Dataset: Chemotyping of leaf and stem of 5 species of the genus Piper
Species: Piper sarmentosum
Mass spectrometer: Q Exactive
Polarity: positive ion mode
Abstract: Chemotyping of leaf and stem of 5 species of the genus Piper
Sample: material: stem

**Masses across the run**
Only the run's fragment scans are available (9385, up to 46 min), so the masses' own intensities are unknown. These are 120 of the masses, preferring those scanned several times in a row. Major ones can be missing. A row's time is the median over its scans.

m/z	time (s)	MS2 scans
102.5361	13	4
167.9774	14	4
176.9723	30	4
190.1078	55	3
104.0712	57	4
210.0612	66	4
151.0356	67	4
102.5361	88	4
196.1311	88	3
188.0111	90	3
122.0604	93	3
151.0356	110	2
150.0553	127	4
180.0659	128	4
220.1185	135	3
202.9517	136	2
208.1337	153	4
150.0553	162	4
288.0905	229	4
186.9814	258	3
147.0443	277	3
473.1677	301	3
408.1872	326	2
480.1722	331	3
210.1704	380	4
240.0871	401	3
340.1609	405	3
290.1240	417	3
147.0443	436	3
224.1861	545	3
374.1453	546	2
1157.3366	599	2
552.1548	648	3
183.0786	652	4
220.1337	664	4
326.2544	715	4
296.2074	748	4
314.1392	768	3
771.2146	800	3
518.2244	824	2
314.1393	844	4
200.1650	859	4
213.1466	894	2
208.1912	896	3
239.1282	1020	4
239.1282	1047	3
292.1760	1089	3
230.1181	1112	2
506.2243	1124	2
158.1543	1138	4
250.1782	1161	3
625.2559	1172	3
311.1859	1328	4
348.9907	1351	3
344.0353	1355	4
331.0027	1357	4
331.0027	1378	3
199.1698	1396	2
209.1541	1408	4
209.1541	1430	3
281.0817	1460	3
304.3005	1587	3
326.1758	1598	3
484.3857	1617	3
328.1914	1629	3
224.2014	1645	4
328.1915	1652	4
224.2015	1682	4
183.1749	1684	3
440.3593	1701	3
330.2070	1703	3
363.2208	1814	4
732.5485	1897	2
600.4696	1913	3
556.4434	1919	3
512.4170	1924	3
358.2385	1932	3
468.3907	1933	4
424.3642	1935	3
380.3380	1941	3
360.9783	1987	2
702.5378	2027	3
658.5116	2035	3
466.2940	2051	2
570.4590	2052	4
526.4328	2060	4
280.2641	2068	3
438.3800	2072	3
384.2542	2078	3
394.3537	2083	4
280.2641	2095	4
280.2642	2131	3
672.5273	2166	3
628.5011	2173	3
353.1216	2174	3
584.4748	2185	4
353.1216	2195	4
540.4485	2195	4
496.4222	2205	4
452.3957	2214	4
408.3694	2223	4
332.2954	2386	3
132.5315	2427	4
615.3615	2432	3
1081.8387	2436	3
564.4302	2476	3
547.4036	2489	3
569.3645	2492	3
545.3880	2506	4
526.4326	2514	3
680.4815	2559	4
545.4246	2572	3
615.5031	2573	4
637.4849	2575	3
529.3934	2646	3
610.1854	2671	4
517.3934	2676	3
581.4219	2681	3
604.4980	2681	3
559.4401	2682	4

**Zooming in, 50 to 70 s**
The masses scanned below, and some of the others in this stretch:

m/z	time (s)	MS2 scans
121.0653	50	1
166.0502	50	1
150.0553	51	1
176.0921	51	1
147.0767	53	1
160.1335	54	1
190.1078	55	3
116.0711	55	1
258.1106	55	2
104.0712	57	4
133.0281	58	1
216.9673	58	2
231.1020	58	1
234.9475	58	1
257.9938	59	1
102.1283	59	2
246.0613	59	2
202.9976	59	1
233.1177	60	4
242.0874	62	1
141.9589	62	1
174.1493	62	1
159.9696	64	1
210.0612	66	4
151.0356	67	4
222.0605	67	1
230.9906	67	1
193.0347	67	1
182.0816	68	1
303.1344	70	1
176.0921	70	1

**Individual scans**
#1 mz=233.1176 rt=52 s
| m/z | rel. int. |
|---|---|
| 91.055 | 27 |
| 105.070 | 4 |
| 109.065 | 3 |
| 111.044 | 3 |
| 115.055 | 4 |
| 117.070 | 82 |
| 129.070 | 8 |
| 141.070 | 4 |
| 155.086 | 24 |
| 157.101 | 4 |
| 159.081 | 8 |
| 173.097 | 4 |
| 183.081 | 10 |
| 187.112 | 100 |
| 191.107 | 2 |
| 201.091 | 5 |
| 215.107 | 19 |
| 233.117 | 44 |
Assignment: Dihydrokavain, C14H16O3, [M+H]+, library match (level 2). SMILES COC1=CC(=O)OC(CCc2ccccc2)C1.
Peak assignments: 233.117: C14H17O3+ precursor; 215.107: C14H15O2+ loss of H2O; 201.091: C13H13O2+ loss of CH4O; 191.107: C12H15O2+ loss of C2H2O; 187.112: C13H15O+ loss of CH2O2; 183.081: C13H11O+; 173.097: C12H13O+ loss of C2H4O2; 159.081: C11H11O+ loss of C3H6O2; 157.101: C12H13+ loss of C2H4O3; 155.086: C12H11+ loss of C2H6O3; 141.070: C11H9+ loss of C3H8O3; 129.070: C10H9+; 117.070: C9H9+; 115.055: C9H7+; 111.044: C6H7O2+; 109.065: C7H9O+; 105.070: C8H9+; 91.055: C7H7+ benzyl/tropylium

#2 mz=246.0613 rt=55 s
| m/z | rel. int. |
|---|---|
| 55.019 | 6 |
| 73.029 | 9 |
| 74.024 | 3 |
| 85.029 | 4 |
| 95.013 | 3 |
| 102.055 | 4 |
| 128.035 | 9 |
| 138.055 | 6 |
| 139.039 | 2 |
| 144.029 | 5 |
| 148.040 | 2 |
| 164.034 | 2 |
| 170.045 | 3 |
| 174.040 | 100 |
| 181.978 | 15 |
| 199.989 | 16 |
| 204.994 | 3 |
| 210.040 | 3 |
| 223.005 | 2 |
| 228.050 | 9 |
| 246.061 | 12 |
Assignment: Composition C9H12NO7+; not identified further. (p = 0.99).
Peak assignments: 246.061: C9H12NO7+ precursor; 228.050: C9H10NO6+ loss of H2O; 174.040: C6H8NO5+ loss of C3H4O2; 144.029: C5H6NO4+; 138.055: C7H8NO2+; 128.035: C5H6NO3+; 85.029: C4H5O2+; 73.029: C3H5O2+; 55.019: C3H3O+

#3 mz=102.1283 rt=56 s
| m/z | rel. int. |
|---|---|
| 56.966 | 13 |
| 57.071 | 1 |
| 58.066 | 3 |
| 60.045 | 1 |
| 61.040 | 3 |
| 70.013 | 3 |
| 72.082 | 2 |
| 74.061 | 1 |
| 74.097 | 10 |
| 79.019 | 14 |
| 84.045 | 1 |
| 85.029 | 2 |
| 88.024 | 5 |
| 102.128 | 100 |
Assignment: Ion formula probably C6H16N+.

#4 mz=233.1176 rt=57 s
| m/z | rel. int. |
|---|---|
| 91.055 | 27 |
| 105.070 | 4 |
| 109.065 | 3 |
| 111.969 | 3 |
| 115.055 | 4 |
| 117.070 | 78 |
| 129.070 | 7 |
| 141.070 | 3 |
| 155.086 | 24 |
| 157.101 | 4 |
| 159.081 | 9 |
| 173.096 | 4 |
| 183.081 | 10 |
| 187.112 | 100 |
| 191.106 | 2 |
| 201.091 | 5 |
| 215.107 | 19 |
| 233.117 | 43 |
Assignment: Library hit: Dihydrokavain; C14H16O3; [M+H]+; COC1=CC(=O)OC(CCc2ccccc2)C1. A positional isomer or stereoisomer could give the same spectrum.
Peak assignments: 233.117: C14H17O3+ precursor; 215.107: C14H15O2+ loss of H2O; 201.091: C13H13O2+ loss of CH4O; 191.106: C12H15O2+ loss of C2H2O; 187.112: C13H15O+ loss of CH2O2; 183.081: C13H11O+; 173.096: C12H13O+ loss of C2H4O2; 159.081: C11H11O+ loss of C3H6O2; 157.101: C12H13+ loss of C2H4O3; 155.086: C12H11+ loss of C2H6O3; 141.070: C11H9+ loss of C3H8O3; 129.070: C10H9+; 117.070: C9H9+; 115.055: C9H7+; 109.065: C7H9O+; 105.070: C8H9+; 91.055: C7H7+ benzyl/tropylium

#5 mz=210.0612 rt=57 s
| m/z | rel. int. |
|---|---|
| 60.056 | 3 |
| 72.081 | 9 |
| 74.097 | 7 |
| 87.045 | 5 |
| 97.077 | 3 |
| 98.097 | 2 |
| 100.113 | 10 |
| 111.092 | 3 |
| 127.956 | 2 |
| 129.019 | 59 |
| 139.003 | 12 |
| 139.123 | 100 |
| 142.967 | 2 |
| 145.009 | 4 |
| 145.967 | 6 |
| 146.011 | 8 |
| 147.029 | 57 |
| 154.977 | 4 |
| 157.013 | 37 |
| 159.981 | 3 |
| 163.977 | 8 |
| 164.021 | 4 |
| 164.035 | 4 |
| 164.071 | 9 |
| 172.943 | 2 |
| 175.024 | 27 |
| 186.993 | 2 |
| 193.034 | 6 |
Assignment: [M+NH4]+ of C6H8O7; best candidate, uncertain: Citric acid, O=C(O)CC(O)(CC(=O)O)C(=O)O. (p = 0.57).
Peak assignments: 193.034: C6H9O7+ loss of NH3; 175.024: C6H7O6+ loss of H2O + NH3; 157.013: C6H5O5+ loss of 2 H2O + NH3; 147.029: C5H7O5+ loss of CH5NO2; 129.019: C5H5O4+; 87.045: C4H7O2+
Candidates for C6H8O7 [M+NH4]+, with the chance of each: Citric acid, O=C(O)CC(O)(CC(=O)O)C(=O)O, p=57%; 2-(dioxiran-3-ylmethyl)-2-hydroxybutanedioic acid, O=C(O)CC(O)(CC1OO1)C(=O)O, p=8%; 1-hydroxypropane-1,1,3-tricarboxylic acid, O=C(O)CCC(O)(C(=O)O)C(=O)O, p=5%; 2-[(3R)-3,5,5-trihydroxy-2-oxooxolan-3-yl]acetic acid, O=C(O)CC1(O)CC(O)(O)OC1=O, p=4%; 3,4,5,6-tetrahydroxy-3,4-dihydro-2H-pyran-2-carboxylic acid, O=C(O)C1OC(O)=C(O)C(O)C1O, p=4%; other, p=22%

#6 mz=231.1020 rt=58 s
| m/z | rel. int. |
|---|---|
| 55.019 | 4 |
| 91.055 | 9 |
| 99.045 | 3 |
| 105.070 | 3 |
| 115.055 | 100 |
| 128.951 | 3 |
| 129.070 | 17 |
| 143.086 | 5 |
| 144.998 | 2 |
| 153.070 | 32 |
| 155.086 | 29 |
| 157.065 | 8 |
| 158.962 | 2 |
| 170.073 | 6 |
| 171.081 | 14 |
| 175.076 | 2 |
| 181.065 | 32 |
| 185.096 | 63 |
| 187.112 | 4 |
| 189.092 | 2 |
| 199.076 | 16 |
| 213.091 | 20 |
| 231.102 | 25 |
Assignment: [M+H]+, C14H14O3, COC1=CC(=O)OC(C=Cc2ccccc2)C1, Kawain [level 2].
Peak assignments: 231.102: C14H15O3+ precursor; 213.091: C14H13O2+ loss of H2O; 199.076: C13H11O2+ loss of CH4O; 189.092: C12H13O2+ loss of C2H2O; 187.112: C13H15O+ loss of CO2; 185.096: C13H13O+ loss of CH2O2; 181.065: C13H9O+; 175.076: C11H11O2+ loss of C3H4O; 171.081: C12H11O+ loss of C2H4O2; 157.065: C11H9O+ loss of C3H6O2; 155.086: C12H11+ loss of C2H4O3; 153.070: C12H9+ loss of C2H6O3; 143.086: C11H11+ loss of C3H4O3; 129.070: C10H9+; 115.055: C9H7+; 99.045: C5H7O2+; 91.055: C7H7+ benzyl/tropylium; 55.019: C3H3O+

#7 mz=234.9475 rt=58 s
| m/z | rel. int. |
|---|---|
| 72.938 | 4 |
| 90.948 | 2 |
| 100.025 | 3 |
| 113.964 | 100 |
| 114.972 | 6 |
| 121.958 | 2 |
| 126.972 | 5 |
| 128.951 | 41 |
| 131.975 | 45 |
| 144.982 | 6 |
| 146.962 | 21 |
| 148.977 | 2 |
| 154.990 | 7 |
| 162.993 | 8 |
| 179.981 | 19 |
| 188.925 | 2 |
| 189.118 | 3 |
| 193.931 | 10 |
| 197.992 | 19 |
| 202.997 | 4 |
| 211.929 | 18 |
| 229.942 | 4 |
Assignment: Likely inorganic or metal-containing ion. (p = 0.65)

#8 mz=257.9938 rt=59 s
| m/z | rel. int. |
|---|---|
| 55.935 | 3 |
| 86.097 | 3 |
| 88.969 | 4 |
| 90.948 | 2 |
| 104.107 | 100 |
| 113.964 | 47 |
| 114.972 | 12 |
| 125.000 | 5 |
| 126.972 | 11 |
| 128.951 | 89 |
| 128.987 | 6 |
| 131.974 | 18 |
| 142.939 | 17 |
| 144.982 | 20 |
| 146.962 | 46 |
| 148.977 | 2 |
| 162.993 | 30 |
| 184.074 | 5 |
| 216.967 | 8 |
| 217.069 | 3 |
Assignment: Likely inorganic or metal-containing ion. (p = 0.80)

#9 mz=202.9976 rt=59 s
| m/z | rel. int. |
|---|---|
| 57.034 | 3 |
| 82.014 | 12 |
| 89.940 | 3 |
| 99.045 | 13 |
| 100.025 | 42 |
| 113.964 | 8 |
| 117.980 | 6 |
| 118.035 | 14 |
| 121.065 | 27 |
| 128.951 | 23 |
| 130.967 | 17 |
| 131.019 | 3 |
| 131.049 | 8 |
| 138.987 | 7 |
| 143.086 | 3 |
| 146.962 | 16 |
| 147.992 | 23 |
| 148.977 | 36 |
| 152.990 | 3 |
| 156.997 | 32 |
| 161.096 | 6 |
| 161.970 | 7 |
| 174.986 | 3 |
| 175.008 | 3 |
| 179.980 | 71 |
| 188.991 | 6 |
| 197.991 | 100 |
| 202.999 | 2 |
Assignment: Unknown.

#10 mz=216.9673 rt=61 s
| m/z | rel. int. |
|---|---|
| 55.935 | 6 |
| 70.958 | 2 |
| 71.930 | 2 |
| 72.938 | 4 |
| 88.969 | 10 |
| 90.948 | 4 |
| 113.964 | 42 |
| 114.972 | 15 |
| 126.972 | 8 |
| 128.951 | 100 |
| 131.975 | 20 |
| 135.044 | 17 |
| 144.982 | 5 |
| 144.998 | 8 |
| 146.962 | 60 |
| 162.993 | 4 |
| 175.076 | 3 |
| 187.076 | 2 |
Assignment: Likely inorganic or metal-containing ion. (p = 0.80)

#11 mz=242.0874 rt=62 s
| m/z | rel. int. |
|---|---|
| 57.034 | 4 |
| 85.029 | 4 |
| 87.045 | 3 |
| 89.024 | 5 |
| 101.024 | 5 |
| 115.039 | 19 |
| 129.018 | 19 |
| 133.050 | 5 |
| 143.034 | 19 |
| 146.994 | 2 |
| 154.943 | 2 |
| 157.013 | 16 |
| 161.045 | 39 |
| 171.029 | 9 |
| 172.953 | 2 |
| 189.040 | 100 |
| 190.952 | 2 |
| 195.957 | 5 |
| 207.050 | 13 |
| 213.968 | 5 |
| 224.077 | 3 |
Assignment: Ion C7H16NO8+, likely [M+NH4]+ of C7H12O8; structure open. (p = 1.00).
Peak assignments: 207.050: C7H11O7+ loss of H2O + NH3; 189.040: C7H9O6+ loss of 2 H2O + NH3; 171.029: C7H7O5+; 161.045: C6H9O5+; 157.013: C6H5O5+; 143.034: C6H7O4+; 133.050: C5H9O4+; 129.018: C5H5O4+; 115.039: C5H7O3+; 101.024: C4H5O3+; 89.024: C3H5O3+
Candidates for C7H12O8 [M+NH4]+, with the chance of each: 2,3,5-trihydroxy-4-methoxyhexanedioic acid, COC(C(O)C(=O)O)C(O)C(O)C(=O)O, p=7%; 3,4,5,6-tetrahydroxy-4-methoxyoxane-2-carboxylic acid, COC1(O)C(O)C(O)OC(C(=O)O)C1O, p=4%; 3,4,5,6-tetrahydroxy-3-methoxyoxane-2-carboxylic acid, COC1(O)C(C(=O)O)OC(O)C(O)C1O, p=4%; 2,3,4-trihydroxy-5-methoxyhexanedioic acid, COC(C(=O)O)C(O)C(O)C(O)C(=O)O (in silico), p=3%; other, p=82%

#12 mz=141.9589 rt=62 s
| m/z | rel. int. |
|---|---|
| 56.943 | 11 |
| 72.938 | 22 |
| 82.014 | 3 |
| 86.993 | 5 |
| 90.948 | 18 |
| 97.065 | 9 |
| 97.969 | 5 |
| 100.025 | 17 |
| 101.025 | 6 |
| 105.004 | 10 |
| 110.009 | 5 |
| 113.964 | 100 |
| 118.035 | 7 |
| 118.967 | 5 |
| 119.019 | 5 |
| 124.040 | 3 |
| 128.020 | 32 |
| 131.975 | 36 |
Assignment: Probably not a sample metabolite as such: iron adduct ion, FeC3H4NO2+. (p = 0.93)

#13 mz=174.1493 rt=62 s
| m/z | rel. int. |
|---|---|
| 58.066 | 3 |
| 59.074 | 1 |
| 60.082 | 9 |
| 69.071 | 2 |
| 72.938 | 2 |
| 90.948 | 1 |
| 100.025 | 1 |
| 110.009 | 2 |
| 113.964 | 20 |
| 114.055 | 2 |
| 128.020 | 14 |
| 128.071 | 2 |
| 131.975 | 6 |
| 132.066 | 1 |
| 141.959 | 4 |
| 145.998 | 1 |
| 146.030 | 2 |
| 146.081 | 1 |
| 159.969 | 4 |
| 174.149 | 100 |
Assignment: Ion formula probably C9H20NO2+.

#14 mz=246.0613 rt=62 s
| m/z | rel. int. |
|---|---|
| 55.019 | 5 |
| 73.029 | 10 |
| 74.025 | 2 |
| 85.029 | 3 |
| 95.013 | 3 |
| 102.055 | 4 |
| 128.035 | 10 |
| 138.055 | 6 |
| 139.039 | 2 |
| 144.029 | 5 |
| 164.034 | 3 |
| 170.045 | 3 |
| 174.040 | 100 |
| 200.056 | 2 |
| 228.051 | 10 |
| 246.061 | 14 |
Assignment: Composition C9H12NO7+; not identified further. (p = 0.99).
Peak assignments: 246.061: C9H12NO7+ precursor; 228.051: C9H10NO6+ loss of H2O; 174.040: C6H8NO5+ loss of C3H4O2; 144.029: C5H6NO4+; 138.055: C7H8NO2+; 128.035: C5H6NO3+; 102.055: C4H8NO2+; 73.029: C3H5O2+; 55.019: C3H3O+

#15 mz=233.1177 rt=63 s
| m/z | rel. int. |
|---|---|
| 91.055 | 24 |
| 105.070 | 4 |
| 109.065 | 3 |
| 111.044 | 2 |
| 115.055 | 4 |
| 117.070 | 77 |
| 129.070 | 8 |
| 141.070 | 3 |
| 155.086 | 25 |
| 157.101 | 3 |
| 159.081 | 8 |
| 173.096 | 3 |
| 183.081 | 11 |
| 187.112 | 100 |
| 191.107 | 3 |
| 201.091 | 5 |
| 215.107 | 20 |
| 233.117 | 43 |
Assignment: Dihydrokavain, C14H16O3, [M+H]+, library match (level 2). SMILES COC1=CC(=O)OC(CCc2ccccc2)C1 Stereochemistry is not determined.
Peak assignments: 233.117: C14H17O3+ precursor; 215.107: C14H15O2+ loss of H2O; 201.091: C13H13O2+ loss of CH4O; 191.107: C12H15O2+ loss of C2H2O; 187.112: C13H15O+ loss of CH2O2; 183.081: C13H11O+; 173.096: C12H13O+ loss of C2H4O2; 159.081: C11H11O+ loss of C3H6O2; 157.101: C12H13+ loss of C2H4O3; 155.086: C12H11+ loss of C2H6O3; 141.070: C11H9+ loss of C3H8O3; 129.070: C10H9+; 117.070: C9H9+; 115.055: C9H7+; 111.044: C6H7O2+; 109.065: C7H9O+; 105.070: C8H9+; 91.055: C7H7+ benzyl/tropylium

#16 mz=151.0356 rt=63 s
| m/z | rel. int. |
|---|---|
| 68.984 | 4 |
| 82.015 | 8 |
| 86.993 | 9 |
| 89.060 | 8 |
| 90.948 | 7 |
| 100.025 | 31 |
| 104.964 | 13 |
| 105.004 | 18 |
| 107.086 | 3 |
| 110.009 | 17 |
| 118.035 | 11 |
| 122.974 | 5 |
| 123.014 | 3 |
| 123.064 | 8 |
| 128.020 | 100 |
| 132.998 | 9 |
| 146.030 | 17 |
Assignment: Probably not a sample metabolite as such: magnesium adduct ion, MgC5H7N2O2+. (p = 0.79)

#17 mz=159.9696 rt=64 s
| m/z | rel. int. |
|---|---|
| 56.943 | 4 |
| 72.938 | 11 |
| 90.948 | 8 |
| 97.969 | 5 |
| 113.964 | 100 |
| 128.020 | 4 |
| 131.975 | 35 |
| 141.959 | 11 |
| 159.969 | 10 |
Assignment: Likely inorganic or metal-containing ion. (p = 0.80)

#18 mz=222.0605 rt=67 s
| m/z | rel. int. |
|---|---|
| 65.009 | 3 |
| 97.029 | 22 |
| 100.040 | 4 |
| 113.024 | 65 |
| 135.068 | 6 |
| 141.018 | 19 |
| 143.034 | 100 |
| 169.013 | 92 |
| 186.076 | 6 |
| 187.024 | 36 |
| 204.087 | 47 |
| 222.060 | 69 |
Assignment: Ion C7H12NO7+, likely [M+NH4]+ of C7H8O7; structure open. (p = 0.94).
Peak assignments: 222.060: C7H12NO7+ precursor; 187.024: C7H7O6+ loss of H2O + NH3; 169.013: C7H5O5+ loss of 2 H2O + NH3; 143.034: C6H7O4+ loss of CH5NO3; 141.018: C6H5O4+; 113.024: C5H5O3+; 97.029: C5H5O2+

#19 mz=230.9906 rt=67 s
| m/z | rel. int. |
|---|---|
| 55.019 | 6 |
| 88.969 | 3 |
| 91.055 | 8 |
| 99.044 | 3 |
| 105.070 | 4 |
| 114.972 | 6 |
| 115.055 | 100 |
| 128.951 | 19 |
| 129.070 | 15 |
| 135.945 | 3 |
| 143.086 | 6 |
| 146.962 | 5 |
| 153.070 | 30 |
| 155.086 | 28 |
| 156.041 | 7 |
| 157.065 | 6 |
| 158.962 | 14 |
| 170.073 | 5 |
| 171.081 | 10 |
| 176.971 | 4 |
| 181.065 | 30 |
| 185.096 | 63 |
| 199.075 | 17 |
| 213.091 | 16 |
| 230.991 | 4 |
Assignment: Elutes with scan 5, and the two masses fit one molecule, C6H8O7, as [M+NH4]+ there and [M+K]+ here. So this ion is probably C6H8KO7+.

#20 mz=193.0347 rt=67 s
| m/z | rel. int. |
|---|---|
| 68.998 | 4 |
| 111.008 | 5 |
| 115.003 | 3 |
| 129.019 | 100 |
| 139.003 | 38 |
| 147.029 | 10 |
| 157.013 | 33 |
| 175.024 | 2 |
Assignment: Appears at about the same time as scan 5, and together they fit one molecule, C6H8O7, as [M+NH4]+ there and [M+H]+ here. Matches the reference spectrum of Citric acid. Formula C6H8O7, ion [M+H]+, structure O=C(O)CC(O)(CC(=O)O)C(=O)O. Isomers are not excluded.
Peak assignments: 157.013: C6H5O5+ loss of 2 H2O; 147.029: C5H7O5+ loss of CH2O2; 129.019: C5H5O4+ loss of CH2O2 + H2O; 115.003: C4H3O4+ loss of C2H6O3; 111.008: C5H3O3+; 68.998: C3HO2+

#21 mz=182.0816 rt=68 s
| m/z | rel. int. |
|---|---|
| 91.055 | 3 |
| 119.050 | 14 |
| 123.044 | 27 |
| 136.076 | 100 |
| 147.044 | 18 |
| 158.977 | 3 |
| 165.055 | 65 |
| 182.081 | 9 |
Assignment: C9H11NO3, seen as [M+H]+. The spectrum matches Tyrosine, NC(Cc1ccc(O)cc1)C(=O)O (MSI level 2).
Peak assignments: 182.081: C9H12NO3+ precursor; 165.055: C9H9O3+ loss of NH3; 147.044: C9H7O2+ loss of H2O + NH3; 136.076: C8H10NO+ loss of CH2O2; 123.044: C7H7O2+ loss of C2H5NO; 119.050: C8H7O+ loss of CH5NO2; 91.055: C7H7+ loss of C2H5NO3

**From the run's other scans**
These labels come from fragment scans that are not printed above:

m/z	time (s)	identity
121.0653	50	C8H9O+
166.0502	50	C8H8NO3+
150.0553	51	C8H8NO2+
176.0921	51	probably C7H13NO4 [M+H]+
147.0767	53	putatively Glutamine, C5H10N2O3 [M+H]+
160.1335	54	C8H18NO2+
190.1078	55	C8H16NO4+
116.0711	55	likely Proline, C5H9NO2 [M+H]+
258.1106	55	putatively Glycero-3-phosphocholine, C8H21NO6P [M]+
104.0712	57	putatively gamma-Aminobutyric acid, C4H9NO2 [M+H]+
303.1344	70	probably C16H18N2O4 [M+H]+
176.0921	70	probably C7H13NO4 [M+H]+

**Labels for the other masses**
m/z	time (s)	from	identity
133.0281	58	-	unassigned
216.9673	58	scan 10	probably an inorganic or metal-containing ion
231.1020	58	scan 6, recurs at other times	putatively Kawain, C14H14O3 [M+H]+ (perhaps background, or a peak's tail)
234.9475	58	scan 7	probably an inorganic or metal-containing ion
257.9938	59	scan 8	probably an inorganic or metal-containing ion
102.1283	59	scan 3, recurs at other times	tentatively C6H16N+ (perhaps background, or a peak's tail)
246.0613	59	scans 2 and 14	C9H12NO7+
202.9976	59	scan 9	unassigned
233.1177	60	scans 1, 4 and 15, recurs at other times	putatively Dihydrokavain, C14H16O3 [M+H]+ (perhaps background, or a peak's tail)
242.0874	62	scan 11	probably C7H12O8 [M+NH4]+
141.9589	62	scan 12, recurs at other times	probably an iron adduct ion (perhaps background, or a peak's tail)
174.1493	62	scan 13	tentatively C9H20NO2+
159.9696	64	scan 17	probably an inorganic or metal-containing ion
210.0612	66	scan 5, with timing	probably [M+NH4]+ of the molecule that gives 193.0347 (putatively Citric acid)
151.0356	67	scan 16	probably a magnesium adduct ion
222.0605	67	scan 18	probably C7H8O7 [M+NH4]+
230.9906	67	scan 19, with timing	probably [M+K]+ of the molecule that gives 193.0347 (putatively Citric acid)
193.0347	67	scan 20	putatively Citric acid, C6H8O7 [M+H]+
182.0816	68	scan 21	putatively Tyrosine, C9H11NO3 [M+H]+

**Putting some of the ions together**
- At 67 s, 3 masses probably come from one molecule, putatively Citric acid (C6H8O7): 193.0347 [M+H]+, 210.0612 [M+NH4]+ and 230.9906 [M+K]+.